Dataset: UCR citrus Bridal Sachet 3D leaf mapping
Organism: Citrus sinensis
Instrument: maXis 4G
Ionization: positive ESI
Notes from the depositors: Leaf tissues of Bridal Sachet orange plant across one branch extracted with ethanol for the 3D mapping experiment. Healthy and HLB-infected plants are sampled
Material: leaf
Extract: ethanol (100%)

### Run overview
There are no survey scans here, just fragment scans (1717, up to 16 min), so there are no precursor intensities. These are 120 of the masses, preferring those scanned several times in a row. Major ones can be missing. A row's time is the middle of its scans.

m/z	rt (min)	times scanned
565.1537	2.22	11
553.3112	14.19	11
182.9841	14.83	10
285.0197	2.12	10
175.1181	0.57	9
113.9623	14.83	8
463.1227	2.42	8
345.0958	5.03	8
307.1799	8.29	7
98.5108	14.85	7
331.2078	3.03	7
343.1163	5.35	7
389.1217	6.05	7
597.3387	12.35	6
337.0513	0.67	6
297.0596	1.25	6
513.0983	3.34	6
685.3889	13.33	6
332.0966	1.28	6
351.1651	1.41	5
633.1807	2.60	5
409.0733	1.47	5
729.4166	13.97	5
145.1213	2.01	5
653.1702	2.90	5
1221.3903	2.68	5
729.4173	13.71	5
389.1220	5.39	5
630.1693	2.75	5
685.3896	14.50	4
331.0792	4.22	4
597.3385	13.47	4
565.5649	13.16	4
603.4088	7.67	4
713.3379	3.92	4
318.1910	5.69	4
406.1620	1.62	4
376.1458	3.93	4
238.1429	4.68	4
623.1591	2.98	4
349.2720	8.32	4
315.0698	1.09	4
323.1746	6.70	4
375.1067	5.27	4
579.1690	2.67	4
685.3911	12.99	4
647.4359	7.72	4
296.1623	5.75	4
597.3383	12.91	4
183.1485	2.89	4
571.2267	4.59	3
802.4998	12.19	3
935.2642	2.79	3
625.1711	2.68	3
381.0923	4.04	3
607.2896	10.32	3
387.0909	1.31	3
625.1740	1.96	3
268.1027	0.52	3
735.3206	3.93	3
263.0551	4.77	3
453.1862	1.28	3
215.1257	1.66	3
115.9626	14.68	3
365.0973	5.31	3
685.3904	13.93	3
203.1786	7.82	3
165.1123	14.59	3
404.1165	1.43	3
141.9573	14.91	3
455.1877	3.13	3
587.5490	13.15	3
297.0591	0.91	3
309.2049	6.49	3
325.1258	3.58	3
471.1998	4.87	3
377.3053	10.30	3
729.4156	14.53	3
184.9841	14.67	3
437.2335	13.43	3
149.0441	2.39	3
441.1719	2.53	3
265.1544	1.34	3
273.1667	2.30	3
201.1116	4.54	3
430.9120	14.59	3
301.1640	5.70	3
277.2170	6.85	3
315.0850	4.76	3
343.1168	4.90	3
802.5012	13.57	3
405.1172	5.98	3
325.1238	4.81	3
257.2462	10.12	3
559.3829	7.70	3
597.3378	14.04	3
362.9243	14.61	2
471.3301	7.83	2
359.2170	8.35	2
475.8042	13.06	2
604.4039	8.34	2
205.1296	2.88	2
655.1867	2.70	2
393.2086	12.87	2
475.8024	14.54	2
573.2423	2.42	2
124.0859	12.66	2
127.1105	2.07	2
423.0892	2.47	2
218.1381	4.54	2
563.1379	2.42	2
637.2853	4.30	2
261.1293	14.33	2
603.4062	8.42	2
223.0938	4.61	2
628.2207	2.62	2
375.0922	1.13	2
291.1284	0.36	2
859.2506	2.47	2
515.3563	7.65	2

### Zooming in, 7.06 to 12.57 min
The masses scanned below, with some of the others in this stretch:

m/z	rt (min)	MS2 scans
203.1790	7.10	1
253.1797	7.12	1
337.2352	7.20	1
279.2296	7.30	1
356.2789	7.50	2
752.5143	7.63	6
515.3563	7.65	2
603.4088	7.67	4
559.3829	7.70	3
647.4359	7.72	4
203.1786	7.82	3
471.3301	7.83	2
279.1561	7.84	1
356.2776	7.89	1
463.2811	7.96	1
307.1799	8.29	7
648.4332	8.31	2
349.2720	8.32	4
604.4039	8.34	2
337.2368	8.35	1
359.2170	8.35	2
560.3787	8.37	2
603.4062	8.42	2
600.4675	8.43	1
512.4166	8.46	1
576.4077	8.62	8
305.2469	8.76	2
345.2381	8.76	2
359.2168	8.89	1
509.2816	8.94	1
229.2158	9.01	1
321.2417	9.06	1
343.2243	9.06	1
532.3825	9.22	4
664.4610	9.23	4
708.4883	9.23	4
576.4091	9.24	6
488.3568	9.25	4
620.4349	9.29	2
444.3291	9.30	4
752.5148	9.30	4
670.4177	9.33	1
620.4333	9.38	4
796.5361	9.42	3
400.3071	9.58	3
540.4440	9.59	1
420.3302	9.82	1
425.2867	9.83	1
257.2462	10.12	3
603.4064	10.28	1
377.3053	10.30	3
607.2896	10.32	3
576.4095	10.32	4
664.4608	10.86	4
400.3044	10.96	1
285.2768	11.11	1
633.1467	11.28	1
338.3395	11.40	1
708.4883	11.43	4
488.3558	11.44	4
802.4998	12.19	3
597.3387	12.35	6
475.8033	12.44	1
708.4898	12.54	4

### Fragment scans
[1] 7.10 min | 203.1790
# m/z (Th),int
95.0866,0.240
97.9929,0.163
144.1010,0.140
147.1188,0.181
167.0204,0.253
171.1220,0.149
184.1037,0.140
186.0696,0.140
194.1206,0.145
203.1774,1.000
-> The ion is C15H23+. A better scan would help confirm this. Much of the strong signal is not assigned to this ion.

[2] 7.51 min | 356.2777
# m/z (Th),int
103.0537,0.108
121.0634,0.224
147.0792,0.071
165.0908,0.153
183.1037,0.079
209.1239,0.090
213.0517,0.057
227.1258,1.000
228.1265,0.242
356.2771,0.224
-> C20H38NO4+; most likely C20H34O4 as [M+NH4]+. No structure assigned. Confidence 0.94.
Ranked candidates for C20H34O4 [M+NH4]+: CC(C)(C)CC(C)(C)c1ccc(OCCOCCOCCO)cc1, p=0.54; other, p=0.46
Fragment ions: 103.0537: C8H7+; 121.0634: C8H9O+; 147.0792: C10H11O+; 165.0908: C10H13O2+; 227.1258: C12H19O4+; 356.2771: precursor

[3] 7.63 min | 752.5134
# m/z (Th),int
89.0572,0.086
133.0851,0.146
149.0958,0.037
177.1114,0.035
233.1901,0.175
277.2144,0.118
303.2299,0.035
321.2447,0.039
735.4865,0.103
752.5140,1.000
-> The ion is C38H74NO13+. Confidence 0.99.
Fragment ions: 133.0851: C6H13O3+; 149.0958: C10H13O+; 177.1114: C8H17O4+; 233.1901: C16H25O+; 277.2144: C18H29O2+; 303.2299: C20H31O2+; 735.4865: C38H71O13+ (loss of NH3); 752.5140: precursor

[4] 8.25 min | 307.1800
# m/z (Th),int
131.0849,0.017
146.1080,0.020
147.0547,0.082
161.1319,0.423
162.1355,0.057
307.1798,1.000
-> The ion is C20H23N2O+. Confidence 1.00.
Fragment ions: 131.0849: C10H11+; 147.0547: C8H7N2O+; 161.1319: C12H17+; 307.1798: precursor

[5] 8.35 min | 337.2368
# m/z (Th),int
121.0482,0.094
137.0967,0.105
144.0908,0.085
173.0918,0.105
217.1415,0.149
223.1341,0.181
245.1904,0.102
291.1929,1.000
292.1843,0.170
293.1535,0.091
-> The ion is C20H33O4+. Confidence 0.97.
Ranked candidates for C20H32O4 [M+H]+: 4-(11-ethoxyundecoxy)benzoic acid, CCOCCCCCCCCCCCOc1ccc(C(=O)O)cc1, p=0.07; CCCCC(CC(=O)C1OC2CC3C1CC2C3(C)C)C(=O)OCC, p=0.03; other, p=0.90
Fragment ions: 121.0482: C4H9O4+; 137.0967: C9H13O+; 217.1415: C11H21O4+; 223.1341: C13H19O3+; 245.1904: C17H25O+ (loss of C3H8O3); 291.1929: C18H27O3+ (loss of C2H6O)

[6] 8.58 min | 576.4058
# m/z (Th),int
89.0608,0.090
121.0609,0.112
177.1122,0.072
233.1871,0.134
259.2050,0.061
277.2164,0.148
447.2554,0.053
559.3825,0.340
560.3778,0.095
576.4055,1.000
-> The ion is C30H58NO9+. Confidence 0.99.
Fragment ions: 89.0608: C4H9O2+; 177.1122: C8H17O4+; 233.1871: C16H25O+; 259.2050: C18H27O+; 277.2164: C18H29O2+; 447.2554: C22H39O9+; 559.3825: C30H55O9+ (loss of NH3); 560.3778: C29H54NO9+ (loss of CH4); 576.4055: precursor

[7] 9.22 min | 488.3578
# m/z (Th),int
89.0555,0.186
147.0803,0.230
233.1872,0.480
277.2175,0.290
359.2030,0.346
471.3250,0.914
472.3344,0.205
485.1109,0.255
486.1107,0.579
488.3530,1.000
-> Best ion formula, uncertain: C26H50NO7+.

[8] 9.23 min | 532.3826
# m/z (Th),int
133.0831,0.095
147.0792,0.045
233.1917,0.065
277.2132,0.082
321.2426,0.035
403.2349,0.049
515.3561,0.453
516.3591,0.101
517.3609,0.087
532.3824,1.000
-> [M+NH4]+ of C28H50O8, probably CC(C)(C)CC(C)(C)c1ccc(OCCOCCOCCOCCOCCOCCOCCO)cc1. Confidence 0.74. Likely class: Benzene and substituted derivatives.
Ranked candidates for C28H50O8 [M+NH4]+: CC(C)(C)CC(C)(C)c1ccc(OCCOCCOCCOCCOCCOCCOCCO)cc1, p=0.74; CCCCCC(C)(C)c1ccc(OCCOCCOCCOCCOCCOCCOCCO)cc1, p=0.04; other, p=0.22
Fragment ions: 147.0792: C10H11O+; 277.2132: C18H29O2+; 403.2349: C20H35O8+; 515.3561: C28H51O8+ (loss of NH3); 532.3824: precursor

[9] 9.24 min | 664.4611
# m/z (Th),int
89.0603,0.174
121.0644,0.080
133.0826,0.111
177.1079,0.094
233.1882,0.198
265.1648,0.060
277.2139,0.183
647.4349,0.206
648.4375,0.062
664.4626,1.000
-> Best ion formula, uncertain: C34H66NO11+. Confidence 0.58.
Ranked candidates for C34H62O11 [M+NH4]+: Oxtoxynol-10, CC(C)(C)CC(C)(C)c1ccc(OCCOCCOCCOCCOCCOCCOCCOCCOCCOCCO)cc1, p=0.05; CCCCCCCCc1ccc(OCCOCCOCCOCCOCCOCCOCCOCCOCCOCCO)cc1, p=0.05; other, p=0.90
Fragment ions: 89.0603: C4H9O2+; 121.0644: C8H9O+; 233.1882: C16H25O+; 265.1648: C12H25O6+; 277.2139: C18H29O2+; 647.4349: C34H63O11+ (loss of NH3); 664.4626: precursor

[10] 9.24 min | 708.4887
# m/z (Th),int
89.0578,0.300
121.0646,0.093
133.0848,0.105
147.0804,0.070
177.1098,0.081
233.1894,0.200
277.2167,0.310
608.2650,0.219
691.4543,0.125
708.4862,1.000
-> Best ion formula, uncertain: C36H70NO12+. Confidence 0.71.
Fragment ions: 121.0646: C8H9O+; 133.0848: C6H13O3+; 147.0804: C10H11O+; 177.1098: C8H17O4+; 233.1894: C16H25O+; 277.2167: C18H29O2+; 691.4543: C36H67O12+ (loss of NH3); 708.4862: precursor

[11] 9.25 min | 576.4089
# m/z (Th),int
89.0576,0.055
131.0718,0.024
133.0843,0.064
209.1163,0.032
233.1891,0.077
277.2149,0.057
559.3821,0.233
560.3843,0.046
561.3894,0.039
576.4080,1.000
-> Tentatively CCCCCCCCc1ccc(OCCOCCOCCOCCOCCOCCOCCOCCO)cc1 or a related isomer (C30H54O9, [M+NH4]+). A better scan would help confirm this. Confidence 0.50.
Fragment ions: 133.0843: C6H13O3+; 209.1163: C12H17O3+; 233.1891: C16H25O+; 277.2149: C18H29O2+; 559.3821: C30H55O9+ (loss of NH3); 576.4080: precursor

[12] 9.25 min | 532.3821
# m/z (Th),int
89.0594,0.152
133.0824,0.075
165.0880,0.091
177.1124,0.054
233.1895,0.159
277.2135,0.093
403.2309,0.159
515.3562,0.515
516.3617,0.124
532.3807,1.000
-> [M+NH4]+ of C28H50O8, probably CC(C)(C)CC(C)(C)c1ccc(OCCOCCOCCOCCOCCOCCOCCO)cc1. Confidence 0.73. Likely class: Benzene and substituted derivatives.
Ranked candidates for C28H50O8 [M+NH4]+: CC(C)(C)CC(C)(C)c1ccc(OCCOCCOCCOCCOCCOCCOCCO)cc1, p=0.73; CCCCCC(C)(C)c1ccc(OCCOCCOCCOCCOCCOCCOCCO)cc1, p=0.04; other, p=0.23
Fragment ions: 233.1895: C16H25O+; 277.2135: C18H29O2+; 403.2309: C20H35O8+; 515.3562: C28H51O8+ (loss of NH3); 532.3807: precursor

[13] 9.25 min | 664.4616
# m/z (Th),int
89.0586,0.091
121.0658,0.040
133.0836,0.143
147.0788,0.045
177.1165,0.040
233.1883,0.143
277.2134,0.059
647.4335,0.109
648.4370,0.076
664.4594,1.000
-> The ion is C34H66NO11+. Confidence 0.99.
Fragment ions: 89.0586: C4H9O2+; 121.0658: C8H9O+; 147.0788: C10H11O+; 233.1883: C16H25O+; 277.2134: C18H29O2+; 647.4335: C34H63O11+ (loss of NH3); 664.4594: precursor

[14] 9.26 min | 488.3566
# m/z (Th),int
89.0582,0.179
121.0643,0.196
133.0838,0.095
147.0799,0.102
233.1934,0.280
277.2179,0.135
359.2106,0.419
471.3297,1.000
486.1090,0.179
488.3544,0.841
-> C26H50NO7+; most likely C26H46O7 as [M+NH4]+. No structure assigned. Confidence 0.92. Likely class: Benzene and substituted derivatives. A better scan would help confirm this.
Ranked candidates for C26H46O7 [M+NH4]+: CC(C)(C)CC(C)(C)c1ccc(OCCOCCOCCOCCOCCOCCO)cc1, p=0.47; other, p=0.53
Fragment ions: 121.0643: C8H9O+; 147.0799: C10H11O+; 471.3297: C26H47O7+ (loss of NH3); 488.3544: precursor

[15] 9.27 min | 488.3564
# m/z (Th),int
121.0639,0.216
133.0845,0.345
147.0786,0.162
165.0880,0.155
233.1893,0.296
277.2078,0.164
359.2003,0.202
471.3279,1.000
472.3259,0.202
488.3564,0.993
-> The ion is C26H50NO7+. Confidence 0.97. Likely class: Benzene and substituted derivatives. A better scan would help confirm this.
Fragment ions: 121.0639: C8H9O+; 147.0786: C10H11O+; 233.1893: C16H25O+; 471.3279: C26H47O7+ (loss of NH3); 472.3259: C25H46NO7+ (loss of CH4); 488.3564: precursor

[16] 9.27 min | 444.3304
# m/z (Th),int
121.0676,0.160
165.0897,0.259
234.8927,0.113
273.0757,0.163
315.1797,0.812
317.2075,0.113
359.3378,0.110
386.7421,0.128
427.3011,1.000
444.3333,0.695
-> Best ion formula, uncertain: C24H46NO6+. Confidence 0.59.
Fragment ions: 165.0897: C10H13O2+; 315.1797: C16H27O6+; 427.3011: C24H43O6+ (loss of NH3); 444.3333: precursor

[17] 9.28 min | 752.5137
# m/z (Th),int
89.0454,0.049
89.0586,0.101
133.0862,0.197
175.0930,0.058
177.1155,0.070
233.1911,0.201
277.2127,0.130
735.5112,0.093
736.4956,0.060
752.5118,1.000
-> Best ion formula, uncertain: C38H74NO13+. Confidence 0.58.
Ranked candidates for C38H70O13 [M+NH4]+: CCCCCCCCc1ccc(OCCOCCOCCOCCOCCOCCOCCOCCOCCOCCOCCOCCO)cc1, p=0.06; CC(C)(C)CC(C)(C)c1ccc(OCCOCCOCCOCCOCCOCCOCCOCCOCCOCCOCCOCCO)cc1, p=0.05; other, p=0.89
Fragment ions: 89.0586: C4H9O2+; 133.0862: C6H13O3+; 233.1911: C16H25O+; 277.2127: C18H29O2+; 752.5118: precursor

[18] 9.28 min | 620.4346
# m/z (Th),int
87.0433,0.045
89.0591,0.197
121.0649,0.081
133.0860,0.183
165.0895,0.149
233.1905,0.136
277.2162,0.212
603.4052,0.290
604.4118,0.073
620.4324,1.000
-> C32H62NO10+; most likely C32H58O10 as [M+NH4]+. No structure assigned. Confidence 0.80. Likely class: Phenol ethers.
Ranked candidates for C32H58O10 [M+NH4]+: CCCCCCCCc1ccc(OCCOCCOCCOCCOCCOCCOCCOCCOCCO)cc1, p=0.38; CC(C)CCCCCc1ccc(OCCOCCOCCOCCOCCOCCOCCOCCOCCO)cc1, p=0.07; other, p=0.55
Fragment ions: 87.0433: C4H7O2+; 89.0591: C4H9O2+; 121.0649: C8H9O+; 133.0860: C6H13O3+; 165.0895: C10H13O2+; 233.1905: C16H25O+; 277.2162: C18H29O2+; 603.4052: C32H59O10+ (loss of NH3); 620.4324: precursor

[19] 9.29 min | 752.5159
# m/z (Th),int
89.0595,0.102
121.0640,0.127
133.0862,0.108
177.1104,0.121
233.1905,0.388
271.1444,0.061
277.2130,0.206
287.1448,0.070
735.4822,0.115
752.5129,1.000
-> Best ion formula, uncertain: C38H74NO13+. Confidence 0.72.
Ranked candidates for C38H70O13 [M+NH4]+: CC(C)(C)CC(C)(C)c1ccc(OCCOCCOCCOCCOCCOCCOCCOCCOCCOCCOCCOCCO)cc1, p=0.06; CCCCCCCCc1ccc(OCCOCCOCCOCCOCCOCCOCCOCCOCCOCCOCCOCCO)cc1, p=0.05; other, p=0.89
Fragment ions: 89.0595: C4H9O2+; 121.0640: C8H9O+; 133.0862: C6H13O3+; 177.1104: C8H17O4+; 233.1905: C16H25O+; 271.1444: C21H19+; 277.2130: C18H29O2+; 735.4822: C38H71O13+ (loss of NH3); 752.5129: precursor

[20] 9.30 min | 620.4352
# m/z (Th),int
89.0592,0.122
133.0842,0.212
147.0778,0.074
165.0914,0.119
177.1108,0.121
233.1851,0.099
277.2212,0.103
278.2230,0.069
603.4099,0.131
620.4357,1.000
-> Best ion formula, uncertain: C32H62NO10+. Confidence 0.60.
Fragment ions: 89.0592: C4H9O2+; 133.0842: C6H13O3+; 165.0914: C10H13O2+; 177.1108: C8H17O4+; 603.4099: C32H59O10+ (loss of NH3); 620.4357: precursor

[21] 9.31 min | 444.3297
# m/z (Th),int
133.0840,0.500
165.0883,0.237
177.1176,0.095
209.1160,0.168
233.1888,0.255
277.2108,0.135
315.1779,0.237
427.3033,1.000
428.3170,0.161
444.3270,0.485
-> [M+NH4]+ of C24H42O6, probably CC(C)(C)CC(C)(C)c1ccc(OCCOCCOCCOCCOCCO)cc1. Confidence 0.72. Likely class: Benzene and substituted derivatives. A better scan would help confirm this.
Ranked candidates for C24H42O6 [M+NH4]+: CC(C)(C)CC(C)(C)c1ccc(OCCOCCOCCOCCOCCO)cc1, p=0.72; other, p=0.28
Fragment ions: 209.1160: C12H17O3+; 233.1888: C16H25O+; 315.1779: C16H27O6+; 427.3033: C24H43O6+ (loss of NH3); 444.3270: precursor

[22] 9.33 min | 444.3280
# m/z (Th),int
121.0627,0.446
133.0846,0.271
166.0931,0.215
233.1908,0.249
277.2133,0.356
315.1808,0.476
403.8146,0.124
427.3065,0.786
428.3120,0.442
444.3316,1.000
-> [M+NH4]+ of C24H42O6, probably CC(C)(C)CC(C)(C)c1ccc(OCCOCCOCCOCCOCCO)cc1. Confidence 0.72. Likely class: Benzene and substituted derivatives. A better scan would help confirm this.
Ranked candidates for C24H42O6 [M+NH4]+: CC(C)(C)CC(C)(C)c1ccc(OCCOCCOCCOCCOCCO)cc1, p=0.72; other, p=0.28
Fragment ions: 233.1908: C16H25O+; 315.1808: C16H27O6+; 427.3065: C24H43O6+ (loss of NH3); 444.3316: precursor

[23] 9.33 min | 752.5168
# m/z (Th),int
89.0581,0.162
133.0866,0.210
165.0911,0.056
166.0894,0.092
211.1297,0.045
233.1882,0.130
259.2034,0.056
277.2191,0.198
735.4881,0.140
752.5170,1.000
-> Best ion formula, uncertain: C38H74NO13+. Confidence 0.60.
Ranked candidates for C38H70O13 [M+NH4]+: CCCCCCCCc1ccc(OCCOCCOCCOCCOCCOCCOCCOCCOCCOCCOCCOCCO)cc1, p=0.10; CC(C)(C)CC(C)(C)c1ccc(OCCOCCOCCOCCOCCOCCOCCOCCOCCOCCOCCOCCO)cc1, p=0.03; other, p=0.87
Fragment ions: 89.0581: C4H9O2+; 133.0866: C6H13O3+; 165.0911: C10H13O2+; 233.1882: C16H25O+; 259.2034: C18H27O+; 735.4881: C38H71O13+ (loss of NH3); 752.5170: precursor

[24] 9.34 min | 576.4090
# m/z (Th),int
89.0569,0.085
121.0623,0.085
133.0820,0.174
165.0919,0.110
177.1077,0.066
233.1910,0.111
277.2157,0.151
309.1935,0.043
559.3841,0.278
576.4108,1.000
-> [M+NH4]+ of C30H54O9; best candidate, uncertain: Anapoe-X-114, CC(C)(C)CC(C)(C)c1ccc(OCCOCCOCCOCCOCCOCCOCCOCCO)cc1. Confidence 0.53.
Ranked candidates for C30H54O9 [M+NH4]+: Anapoe-X-114, CC(C)(C)CC(C)(C)c1ccc(OCCOCCOCCOCCOCCOCCOCCOCCO)cc1, p=0.53; CCCCCCCCc1ccc(OCCOCCOCCOCCOCCOCCOCCOCCO)cc1, p=0.04; other, p=0.43
Fragment ions: 165.0919: C10H13O2+; 233.1910: C16H25O+; 277.2157: C18H29O2+; 559.3841: C30H55O9+ (loss of NH3); 576.4108: precursor

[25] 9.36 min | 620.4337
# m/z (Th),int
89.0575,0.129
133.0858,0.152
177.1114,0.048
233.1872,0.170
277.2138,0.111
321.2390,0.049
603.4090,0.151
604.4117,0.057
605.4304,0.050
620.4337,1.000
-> [M+NH4]+ of C32H58O10; best candidate, uncertain: Igepal CA, CC(C)(C)CC(C)(C)c1ccc(OCCOCCOCCOCCOCCOCCOCCOCCOCCO)cc1. Confidence 0.55. Likely class: Benzene and substituted derivatives.
Ranked candidates for C32H58O10 [M+NH4]+: Igepal CA, CC(C)(C)CC(C)(C)c1ccc(OCCOCCOCCOCCOCCOCCOCCOCCOCCO)cc1, p=0.55; CCCCCCCCc1ccc(OCCOCCOCCOCCOCCOCCOCCOCCOCCO)cc1, p=0.13; other, p=0.32
Fragment ions: 133.0858: C6H13O3+; 177.1114: C8H17O4+; 233.1872: C16H25O+; 277.2138: C18H29O2+; 321.2390: C20H33O3+; 603.4090: C32H59O10+ (loss of NH3); 620.4337: precursor

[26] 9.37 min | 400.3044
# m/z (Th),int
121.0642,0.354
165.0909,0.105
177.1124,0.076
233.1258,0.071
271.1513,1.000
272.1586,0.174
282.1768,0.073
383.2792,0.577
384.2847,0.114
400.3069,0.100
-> [M+NH4]+ of C22H38O5; best candidate, uncertain: Triton X-45(n=4), CC(C)(C)CC(C)(C)c1ccc(OCCOCCOCCOCCO)cc1. Confidence 0.67. Likely class: Benzene and substituted derivatives.
Ranked candidates for C22H38O5 [M+NH4]+: Triton X-45(n=4), CC(C)(C)CC(C)(C)c1ccc(OCCOCCOCCOCCO)cc1, p=0.67; other, p=0.33
Fragment ions: 121.0642: C8H9O+; 165.0909: C10H13O2+; 271.1513: C14H23O5+; 383.2792: C22H39O5+ (loss of NH3); 400.3069: precursor

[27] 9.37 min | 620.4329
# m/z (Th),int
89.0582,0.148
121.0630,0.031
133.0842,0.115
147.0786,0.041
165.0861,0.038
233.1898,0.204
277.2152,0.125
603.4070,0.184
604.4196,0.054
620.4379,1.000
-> [M+NH4]+ of C32H58O10; best candidate, uncertain: Igepal CA, CC(C)(C)CC(C)(C)c1ccc(OCCOCCOCCOCCOCCOCCOCCOCCOCCO)cc1. Confidence 0.54. Likely class: Benzene and substituted derivatives.
Ranked candidates for C32H58O10 [M+NH4]+: Igepal CA, CC(C)(C)CC(C)(C)c1ccc(OCCOCCOCCOCCOCCOCCOCCOCCOCCO)cc1, p=0.54; CCCCCCCCc1ccc(OCCOCCOCCOCCOCCOCCOCCOCCOCCO)cc1, p=0.13; other, p=0.33
Fragment ions: 89.0582: C4H9O2+; 121.0630: C8H9O+; 133.0842: C6H13O3+; 147.0786: C10H11O+; 233.1898: C16H25O+; 277.2152: C18H29O2+; 603.4070: C32H59O10+ (loss of NH3); 620.4379: precursor

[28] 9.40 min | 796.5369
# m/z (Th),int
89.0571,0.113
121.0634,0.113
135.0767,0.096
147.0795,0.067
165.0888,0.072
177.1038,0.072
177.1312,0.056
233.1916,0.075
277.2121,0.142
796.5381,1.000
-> Best ion formula, uncertain: C40H78NO14+. A better scan would help confirm this.

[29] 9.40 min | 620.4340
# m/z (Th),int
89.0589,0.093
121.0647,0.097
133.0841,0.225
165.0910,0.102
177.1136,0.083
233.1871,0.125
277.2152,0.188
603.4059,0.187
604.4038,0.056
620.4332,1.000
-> Best ion formula, uncertain: C32H62NO10+. Confidence 0.87.
Fragment ions: 89.0589: C4H9O2+; 121.0647: C8H9O+; 133.0841: C6H13O3+; 165.0910: C10H13O2+; 233.1871: C16H25O+; 277.2152: C18H29O2+; 603.4059: C32H59O10+ (loss of NH3); 604.4038: C31H58NO10+ (loss of CH4); 620.4332: precursor

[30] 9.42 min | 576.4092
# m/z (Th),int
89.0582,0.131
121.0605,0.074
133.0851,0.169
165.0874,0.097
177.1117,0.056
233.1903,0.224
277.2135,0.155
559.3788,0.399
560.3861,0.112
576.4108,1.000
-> [M+NH4]+ of C30H54O9; best candidate, uncertain: Anapoe-X-114, CC(C)(C)CC(C)(C)c1ccc(OCCOCCOCCOCCOCCOCCOCCOCCO)cc1. Confidence 0.55.
Ranked candidates for C30H54O9 [M+NH4]+: Anapoe-X-114, CC(C)(C)CC(C)(C)c1ccc(OCCOCCOCCOCCOCCOCCOCCOCCO)cc1, p=0.55; CCCCCCCCc1ccc(OCCOCCOCCOCCOCCOCCOCCOCCO)cc1, p=0.04; other, p=0.41
Fragment ions: 89.0582: C4H9O2+; 133.0851: C6H13O3+; 177.1117: C8H17O4+; 233.1903: C16H25O+; 277.2135: C18H29O2+; 559.3788: C30H55O9+ (loss of NH3); 576.4108: precursor

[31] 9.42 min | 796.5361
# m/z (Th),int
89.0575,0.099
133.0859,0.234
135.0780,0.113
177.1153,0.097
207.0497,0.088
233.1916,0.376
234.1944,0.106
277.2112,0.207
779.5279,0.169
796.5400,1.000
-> Best ion formula, uncertain: C40H78NO14+. A better scan would help confirm this.

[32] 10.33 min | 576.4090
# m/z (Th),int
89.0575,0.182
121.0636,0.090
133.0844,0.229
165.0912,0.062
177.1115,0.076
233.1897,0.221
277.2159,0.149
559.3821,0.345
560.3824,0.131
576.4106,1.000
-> The ion is C30H58NO9+. Confidence 1.00. Likely class: Benzene and substituted derivatives.
Fragment ions: 121.0636: C8H9O+; 133.0844: C6H13O3+; 165.0912: C10H13O2+; 177.1115: C8H17O4+; 233.1897: C16H25O+; 277.2159: C18H29O2+; 559.3821: C30H55O9+ (loss of NH3); 560.3824: C29H54NO9+ (loss of CH4); 576.4106: precursor

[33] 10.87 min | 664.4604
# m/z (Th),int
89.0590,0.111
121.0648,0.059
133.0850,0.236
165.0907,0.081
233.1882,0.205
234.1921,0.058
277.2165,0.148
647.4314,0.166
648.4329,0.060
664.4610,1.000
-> The ion is C34H66NO11+. Confidence 0.99. Likely class: Benzene and substituted derivatives.
Fragment ions: 89.0590: C4H9O2+; 121.0648: C8H9O+; 133.0850: C6H13O3+; 165.0907: C10H13O2+; 233.1882: C16H25O+; 277.2165: C18H29O2+; 647.4314: C34H63O11+ (loss of NH3); 664.4610: precursor

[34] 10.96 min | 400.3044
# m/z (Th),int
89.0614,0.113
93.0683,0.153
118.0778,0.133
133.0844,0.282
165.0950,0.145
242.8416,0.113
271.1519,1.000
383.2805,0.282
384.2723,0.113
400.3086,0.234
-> The ion is C22H42NO5+. Confidence 0.94.
Fragment ions: 93.0683: C7H9+; 271.1519: C14H23O5+; 383.2805: C22H39O5+ (loss of NH3); 384.2723: C21H38NO5+ (loss of CH4); 400.3086: precursor

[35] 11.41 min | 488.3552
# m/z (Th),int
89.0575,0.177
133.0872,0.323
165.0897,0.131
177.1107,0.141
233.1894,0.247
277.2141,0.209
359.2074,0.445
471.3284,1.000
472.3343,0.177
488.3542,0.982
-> The ion is C26H50NO7+. Confidence 0.99. Likely class: Benzene and substituted derivatives.
Fragment ions: 165.0897: C10H13O2+; 233.1894: C16H25O+; 359.2074: C18H31O7+; 471.3284: C26H47O7+ (loss of NH3); 488.3542: precursor

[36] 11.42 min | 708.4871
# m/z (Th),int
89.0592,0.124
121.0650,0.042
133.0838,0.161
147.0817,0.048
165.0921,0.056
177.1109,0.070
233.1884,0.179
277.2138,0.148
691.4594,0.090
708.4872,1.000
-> C36H70NO12+; most likely C36H66O12 as [M+NH4]+. No structure assigned. Confidence 0.93.
Ranked candidates for C36H66O12 [M+NH4]+: Octoxynol-11, CC(C)(C)CC(C)(C)c1ccc(OCCOCCOCCOCCOCCOCCOCCOCCOCCOCCOCCO)cc1, p=0.51; CCCCCCCCc1ccc(OCCOCCOCCOCCOCCOCCOCCOCCOCCOCCOCCO)cc1, p=0.11; other, p=0.38
Fragment ions: 89.0592: C4H9O2+; 121.0650: C8H9O+; 177.1109: C8H17O4+; 233.1884: C16H25O+; 277.2138: C18H29O2+; 691.4594: C36H67O12+ (loss of NH3); 708.4872: precursor

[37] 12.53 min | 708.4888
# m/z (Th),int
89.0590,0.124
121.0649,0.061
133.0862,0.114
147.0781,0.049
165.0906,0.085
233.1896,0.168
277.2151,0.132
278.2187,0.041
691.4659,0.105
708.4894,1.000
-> The ion is C36H70NO12+. Confidence 0.98.
Fragment ions: 89.0590: C4H9O2+; 121.0649: C8H9O+; 133.0862: C6H13O3+; 165.0906: C10H13O2+; 233.1896: C16H25O+; 277.2151: C18H29O2+; 691.4659: C36H67O12+ (loss of NH3); 708.4894: precursor

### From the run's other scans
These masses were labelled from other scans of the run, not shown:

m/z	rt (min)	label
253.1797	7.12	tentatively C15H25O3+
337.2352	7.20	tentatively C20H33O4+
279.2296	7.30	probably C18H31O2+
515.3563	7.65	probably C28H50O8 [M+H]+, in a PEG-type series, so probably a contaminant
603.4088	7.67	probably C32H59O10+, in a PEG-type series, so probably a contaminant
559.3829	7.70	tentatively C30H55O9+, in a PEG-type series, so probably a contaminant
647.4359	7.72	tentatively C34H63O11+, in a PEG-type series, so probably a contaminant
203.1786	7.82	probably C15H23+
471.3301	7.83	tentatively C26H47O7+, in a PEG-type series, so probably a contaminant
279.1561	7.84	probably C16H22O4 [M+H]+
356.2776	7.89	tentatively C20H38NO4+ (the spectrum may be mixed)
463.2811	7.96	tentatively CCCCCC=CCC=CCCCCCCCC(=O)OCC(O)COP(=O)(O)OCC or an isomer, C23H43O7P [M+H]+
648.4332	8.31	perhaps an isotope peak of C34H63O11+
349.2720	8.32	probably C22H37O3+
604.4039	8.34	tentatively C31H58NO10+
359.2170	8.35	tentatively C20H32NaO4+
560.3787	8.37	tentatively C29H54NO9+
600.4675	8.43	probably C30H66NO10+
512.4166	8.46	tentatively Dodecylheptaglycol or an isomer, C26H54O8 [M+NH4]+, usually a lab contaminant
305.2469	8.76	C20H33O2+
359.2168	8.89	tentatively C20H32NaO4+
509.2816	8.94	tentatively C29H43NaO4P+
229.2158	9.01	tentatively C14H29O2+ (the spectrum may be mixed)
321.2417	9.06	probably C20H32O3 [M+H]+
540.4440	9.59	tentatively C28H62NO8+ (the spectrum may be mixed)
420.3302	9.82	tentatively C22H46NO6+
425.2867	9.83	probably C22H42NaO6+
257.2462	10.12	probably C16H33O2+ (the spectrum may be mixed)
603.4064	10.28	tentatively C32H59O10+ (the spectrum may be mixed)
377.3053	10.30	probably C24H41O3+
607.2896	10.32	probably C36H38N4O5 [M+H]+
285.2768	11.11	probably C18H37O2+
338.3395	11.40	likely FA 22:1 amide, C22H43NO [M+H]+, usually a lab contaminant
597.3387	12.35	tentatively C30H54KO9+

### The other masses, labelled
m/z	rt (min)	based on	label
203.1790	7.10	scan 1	probably C15H23+ (the spectrum may be mixed)
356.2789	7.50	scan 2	probably C20H34O4 [M+NH4]+
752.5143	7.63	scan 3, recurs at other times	C38H74NO13+ (perhaps background, or a peak's tail)
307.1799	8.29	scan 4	C20H23N2O+
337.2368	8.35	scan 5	C20H33O4+
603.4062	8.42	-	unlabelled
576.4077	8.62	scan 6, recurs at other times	C30H58NO9+ (perhaps background, or a peak's tail)
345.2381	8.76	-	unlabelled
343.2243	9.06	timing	probably [M+Na]+ of the molecule that gives 321.2417 (C20H32O3)
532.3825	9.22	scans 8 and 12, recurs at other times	likely CC(C)(C)CC(C)(C)c1ccc(OCCOCCOCCOCCOCCOCCOCCO)cc1, C28H50O8 [M+NH4]+, usually a lab contaminant (perhaps background, or a peak's tail)
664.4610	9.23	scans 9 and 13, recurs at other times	tentatively C34H66NO11+ (perhaps background, or a peak's tail)
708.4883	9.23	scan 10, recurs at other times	tentatively C36H70NO12+ (perhaps background, or a peak's tail)
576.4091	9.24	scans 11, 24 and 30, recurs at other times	tentatively CCCCCCCCc1ccc(OCCOCCOCCOCCOCCOCCOCCOCCO)cc1 or an isomer, C30H54O9 [M+NH4]+, usually a lab contaminant (perhaps background, or a peak's tail)
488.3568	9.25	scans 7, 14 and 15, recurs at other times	probably C26H46O7 [M+NH4]+ (perhaps background, or a peak's tail)
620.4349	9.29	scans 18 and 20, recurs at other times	probably C32H58O10 [M+NH4]+ (perhaps background, or a peak's tail)
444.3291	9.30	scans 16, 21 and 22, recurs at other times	likely CC(C)(C)CC(C)(C)c1ccc(OCCOCCOCCOCCOCCO)cc1, C24H42O6 [M+NH4]+, usually a lab contaminant (perhaps background, or a peak's tail)
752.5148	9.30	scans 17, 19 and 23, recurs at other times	tentatively C38H74NO13+ (perhaps background, or a peak's tail)
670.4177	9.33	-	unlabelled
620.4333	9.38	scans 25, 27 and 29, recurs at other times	tentatively Igepal CA, C32H58O10 [M+NH4]+, usually a lab contaminant (perhaps background, or a peak's tail)
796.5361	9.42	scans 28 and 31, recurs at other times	tentatively C40H78NO14+ (perhaps background, or a peak's tail)
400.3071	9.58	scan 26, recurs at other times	tentatively Triton X-45(n=4), C22H38O5 [M+NH4]+, usually a lab contaminant (perhaps background, or a peak's tail)
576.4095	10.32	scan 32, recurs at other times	C30H58NO9+ (perhaps background, or a peak's tail)
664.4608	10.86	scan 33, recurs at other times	C34H66NO11+ (perhaps background, or a peak's tail)
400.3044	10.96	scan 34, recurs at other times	C22H42NO5+ (perhaps background, or a peak's tail)
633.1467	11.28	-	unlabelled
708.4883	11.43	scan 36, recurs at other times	probably C36H66O12 [M+NH4]+ (perhaps background, or a peak's tail)
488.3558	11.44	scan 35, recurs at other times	C26H50NO7+ (perhaps background, or a peak's tail)
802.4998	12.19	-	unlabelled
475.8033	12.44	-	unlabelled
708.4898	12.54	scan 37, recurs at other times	C36H70NO12+ (perhaps background, or a peak's tail)

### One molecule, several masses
- At 9.06 min, 2 masses probably come from one molecule, C20H32O3: 321.2417 [M+H]+ and 343.2243 [M+Na]+.